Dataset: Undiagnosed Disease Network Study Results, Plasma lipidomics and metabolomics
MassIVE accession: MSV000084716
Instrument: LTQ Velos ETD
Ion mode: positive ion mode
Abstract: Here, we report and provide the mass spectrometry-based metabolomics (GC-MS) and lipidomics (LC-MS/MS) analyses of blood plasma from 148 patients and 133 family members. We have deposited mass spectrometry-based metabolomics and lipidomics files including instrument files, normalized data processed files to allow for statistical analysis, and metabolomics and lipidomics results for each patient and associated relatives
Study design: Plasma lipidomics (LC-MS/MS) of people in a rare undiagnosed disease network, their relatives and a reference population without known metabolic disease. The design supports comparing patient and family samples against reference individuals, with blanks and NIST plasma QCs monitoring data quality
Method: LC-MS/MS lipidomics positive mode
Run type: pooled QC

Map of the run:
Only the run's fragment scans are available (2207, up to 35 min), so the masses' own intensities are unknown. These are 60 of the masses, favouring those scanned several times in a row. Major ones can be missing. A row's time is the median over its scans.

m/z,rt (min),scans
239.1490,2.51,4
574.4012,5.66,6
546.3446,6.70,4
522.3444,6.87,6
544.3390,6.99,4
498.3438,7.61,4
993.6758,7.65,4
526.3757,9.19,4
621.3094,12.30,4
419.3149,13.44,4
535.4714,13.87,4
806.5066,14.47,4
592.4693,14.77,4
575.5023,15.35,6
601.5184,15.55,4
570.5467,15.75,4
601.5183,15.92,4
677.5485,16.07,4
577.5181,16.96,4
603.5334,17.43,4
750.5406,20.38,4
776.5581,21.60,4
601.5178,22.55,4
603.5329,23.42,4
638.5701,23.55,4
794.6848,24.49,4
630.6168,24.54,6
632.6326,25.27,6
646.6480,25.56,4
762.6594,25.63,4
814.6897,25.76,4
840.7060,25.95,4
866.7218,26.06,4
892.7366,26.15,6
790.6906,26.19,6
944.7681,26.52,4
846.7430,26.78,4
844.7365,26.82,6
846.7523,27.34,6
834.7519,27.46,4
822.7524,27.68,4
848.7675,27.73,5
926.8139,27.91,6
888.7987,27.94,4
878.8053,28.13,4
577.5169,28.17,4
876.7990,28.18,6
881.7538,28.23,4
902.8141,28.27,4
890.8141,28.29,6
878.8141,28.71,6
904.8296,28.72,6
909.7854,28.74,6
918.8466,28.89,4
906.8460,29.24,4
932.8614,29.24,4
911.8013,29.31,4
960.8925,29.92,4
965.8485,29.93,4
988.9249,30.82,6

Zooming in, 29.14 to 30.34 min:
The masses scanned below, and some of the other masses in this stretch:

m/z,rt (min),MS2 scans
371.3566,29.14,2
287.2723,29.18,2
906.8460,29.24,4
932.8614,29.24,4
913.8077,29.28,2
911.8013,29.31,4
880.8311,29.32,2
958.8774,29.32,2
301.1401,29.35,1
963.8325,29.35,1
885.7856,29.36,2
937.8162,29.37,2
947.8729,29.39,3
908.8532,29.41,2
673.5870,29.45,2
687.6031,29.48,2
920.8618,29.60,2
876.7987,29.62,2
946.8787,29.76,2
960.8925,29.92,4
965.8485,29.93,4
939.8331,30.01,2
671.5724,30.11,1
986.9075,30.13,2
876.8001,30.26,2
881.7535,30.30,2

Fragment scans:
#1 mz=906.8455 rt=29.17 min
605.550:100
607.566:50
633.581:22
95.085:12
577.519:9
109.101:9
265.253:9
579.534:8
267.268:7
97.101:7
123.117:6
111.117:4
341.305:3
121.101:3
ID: [M+NH4]+ of TG 54:1, C57H108O6 (rule-based lipid annotation). Sum composition; the individual chains are not resolved.
Peaks: 95.085 = C7H11+ | 97.101 = C7H13+ | 109.101 = C8H13+ | 123.117 = C9H15+ | 265.253 = C18H33O+ | 267.268 = C18H35O+ | 577.519 = C37H69O4+ | 579.534 = C37H71O4+ | 605.550 = C39H73O4+ | 607.566 = C39H75O4+ | 633.581 = C41H77O4+

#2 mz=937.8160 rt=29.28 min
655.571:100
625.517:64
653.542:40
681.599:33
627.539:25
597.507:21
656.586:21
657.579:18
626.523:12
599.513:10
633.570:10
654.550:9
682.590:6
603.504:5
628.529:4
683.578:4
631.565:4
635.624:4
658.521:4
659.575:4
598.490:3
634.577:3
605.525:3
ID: Ion formula probably C59H110NaO6+. This scan alone may not settle the call.

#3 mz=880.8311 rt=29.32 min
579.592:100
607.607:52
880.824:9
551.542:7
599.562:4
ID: Ion formula probably C55H110NO6+.

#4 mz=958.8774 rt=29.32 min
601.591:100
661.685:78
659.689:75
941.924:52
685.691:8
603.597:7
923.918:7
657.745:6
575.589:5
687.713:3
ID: Likely formula C61H112O6 ([M+NH4]+, ion C61H116NO6+). Confidence 0.88. Class: Glycerolipids.
Peaks: 601.591 = C41H77O2+ | 661.685 = C45H89O2+

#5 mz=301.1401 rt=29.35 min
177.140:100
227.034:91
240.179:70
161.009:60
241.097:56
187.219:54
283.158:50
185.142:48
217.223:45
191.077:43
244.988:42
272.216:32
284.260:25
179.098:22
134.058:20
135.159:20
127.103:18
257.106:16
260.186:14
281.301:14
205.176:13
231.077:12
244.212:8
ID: Ion formula probably C16H22NaO4+. This scan alone may not settle the call. Much of the strong signal is not assigned to this ion.

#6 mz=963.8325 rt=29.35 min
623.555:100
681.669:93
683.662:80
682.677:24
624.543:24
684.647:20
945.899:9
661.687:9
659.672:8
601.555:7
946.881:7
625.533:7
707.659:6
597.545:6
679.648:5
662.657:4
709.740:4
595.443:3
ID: Appears at about the same time as scan 4, and together they fit one molecule, C61H112O6, as [M+NH4]+ there and [M+Na]+ here. That would make the ion C61H112NaO6+.

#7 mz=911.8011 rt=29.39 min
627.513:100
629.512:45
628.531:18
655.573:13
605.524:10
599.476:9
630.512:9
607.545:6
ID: This mass peaks at the same time as that of scan 1, and together they fit one molecule, C57H108O6, as [M+NH4]+ there and [M+Na]+ here. That would make the ion C57H108NaO6+.

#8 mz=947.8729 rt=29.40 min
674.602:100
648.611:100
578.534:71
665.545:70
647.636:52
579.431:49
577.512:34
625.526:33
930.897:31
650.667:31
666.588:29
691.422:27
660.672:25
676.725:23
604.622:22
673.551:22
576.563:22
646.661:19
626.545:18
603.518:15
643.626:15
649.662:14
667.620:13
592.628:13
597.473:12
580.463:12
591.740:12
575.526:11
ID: Ion formula probably C59H115N2O6+. This scan alone may not settle the call.

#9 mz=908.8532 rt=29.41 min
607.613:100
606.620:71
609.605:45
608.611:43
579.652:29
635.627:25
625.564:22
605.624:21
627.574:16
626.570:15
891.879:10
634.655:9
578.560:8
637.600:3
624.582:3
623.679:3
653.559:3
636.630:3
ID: Composition C57H112NO6+; not identified further. What was isolated is the M+2 isotope of that ion. Confidence 0.92.

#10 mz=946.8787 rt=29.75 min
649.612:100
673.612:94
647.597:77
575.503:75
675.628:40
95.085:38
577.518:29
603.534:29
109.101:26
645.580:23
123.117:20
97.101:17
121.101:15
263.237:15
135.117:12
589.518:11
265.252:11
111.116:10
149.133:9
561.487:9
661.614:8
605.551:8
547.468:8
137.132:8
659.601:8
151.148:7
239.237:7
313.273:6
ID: [M+NH4]+ of TG 57:2, C60H112O6 (rule-based lipid annotation).
Peaks: 95.085 = C7H11+ | 97.101 = C7H13+ | 109.101 = C8H13+ | 111.116 = C8H15+ | 121.101 = C9H13+ | 123.117 = C9H15+ | 135.117 = C10H15+ | 137.132 = C10H17+ | 149.133 = C11H17+ | 151.148 = C11H19+ | 239.237 = C16H31O+ | 263.237 = C18H31O+ | 265.252 = C18H33O+ | 313.273 = C19H37O3+ | 561.487 = C36H65O4+ | 575.503 = C37H67O4+ | 577.518 = C37H69O4+ | 589.518 = C38H69O4+ | 603.534 = C39H71O4+ | 605.551 = C39H73O4+ | 645.580 = C42H77O4+ | 647.597 = C42H79O4+ | 649.612 = C42H81O4+ | 661.614 = C43H81O4+ | 673.612 = C44H81O4+ | 675.628 = C44H83O4+

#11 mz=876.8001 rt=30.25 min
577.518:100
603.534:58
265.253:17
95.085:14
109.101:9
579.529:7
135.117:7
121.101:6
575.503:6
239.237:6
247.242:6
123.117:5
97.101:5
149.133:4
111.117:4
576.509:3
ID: Lipid: TG 52:2 (C55H102O6, [M+NH4]+).
Peaks: 95.085 = C7H11+ | 97.101 = C7H13+ | 109.101 = C8H13+ | 121.101 = C9H13+ | 123.117 = C9H15+ | 135.117 = C10H15+ | 239.237 = C16H31O+ | 247.242 = C18H31+ | 265.253 = C18H33O+ | 575.503 = C37H67O4+ | 577.518 = C37H69O4+ | 603.534 = C39H71O4+

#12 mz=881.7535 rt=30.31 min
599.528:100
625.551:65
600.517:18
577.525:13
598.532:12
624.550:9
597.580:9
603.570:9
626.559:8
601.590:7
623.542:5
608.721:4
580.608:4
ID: Comes out with scan 11, and the two masses fit one molecule, C55H102O6, as [M+NH4]+ there and [M+Na]+ here. So this ion is probably C55H102NaO6+.

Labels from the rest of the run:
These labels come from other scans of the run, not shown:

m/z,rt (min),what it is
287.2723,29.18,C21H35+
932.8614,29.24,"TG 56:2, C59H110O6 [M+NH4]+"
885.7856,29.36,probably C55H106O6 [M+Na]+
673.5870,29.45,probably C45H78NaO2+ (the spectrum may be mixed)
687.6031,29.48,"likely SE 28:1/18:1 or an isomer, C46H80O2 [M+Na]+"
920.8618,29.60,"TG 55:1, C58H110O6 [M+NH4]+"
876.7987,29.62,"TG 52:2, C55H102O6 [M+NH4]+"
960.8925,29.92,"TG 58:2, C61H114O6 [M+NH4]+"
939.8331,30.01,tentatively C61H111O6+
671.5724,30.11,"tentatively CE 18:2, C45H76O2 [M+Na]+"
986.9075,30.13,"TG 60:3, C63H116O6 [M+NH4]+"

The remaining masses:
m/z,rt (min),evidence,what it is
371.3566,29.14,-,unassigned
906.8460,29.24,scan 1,"TG 54:1, C57H108O6 [M+NH4]+"
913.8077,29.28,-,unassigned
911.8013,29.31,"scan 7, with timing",probably [M+Na]+ of the molecule that gives 906.8460 (TG 54:1)
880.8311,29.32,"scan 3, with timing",probably [M+NH4]+ of the molecule that gives 885.7856 (C55H106O6)
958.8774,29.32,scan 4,probably C61H112O6 [M+NH4]+
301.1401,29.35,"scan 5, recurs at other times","tentatively C16H22NaO4+ (the spectrum may be mixed) (perhaps background, or a peak's tail)"
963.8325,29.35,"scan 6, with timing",probably [M+Na]+ of the molecule that gives 958.8774 (C61H112O6)
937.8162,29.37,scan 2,tentatively C59H110NaO6+
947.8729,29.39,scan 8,tentatively C59H115N2O6+
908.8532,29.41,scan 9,perhaps an isotope peak of C57H112NO6+
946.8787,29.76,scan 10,"TG 57:2, C60H112O6 [M+NH4]+"
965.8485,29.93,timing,probably [M+Na]+ of the molecule that gives 960.8925 (TG 58:2)
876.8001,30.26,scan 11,"TG 52:2, C55H102O6 [M+NH4]+"
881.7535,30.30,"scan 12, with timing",probably [M+Na]+ of the molecule that gives 876.8001 (TG 52:2)

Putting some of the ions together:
- At 29.24 min, 2 masses probably come from one molecule, TG 54:1 (C57H108O6): 906.8460 [M+NH4]+ and 911.8013 [M+Na]+.
- At 29.32 min, 2 masses probably come from one molecule, C61H112O6: 958.8774 [M+NH4]+ and 963.8325 [M+Na]+.
- At 29.36 min, 2 masses probably come from one molecule, C55H106O6: 885.7856 [M+Na]+ and 880.8311 [M+NH4]+.
- At 29.92 min, 2 masses probably come from one molecule, TG 58:2 (C61H114O6): 960.8925 [M+NH4]+ and 965.8485 [M+Na]+.
- At 30.26 min, 2 masses probably come from one molecule, TG 52:2 (C55H102O6): 876.8001 [M+NH4]+ and 881.7535 [M+Na]+.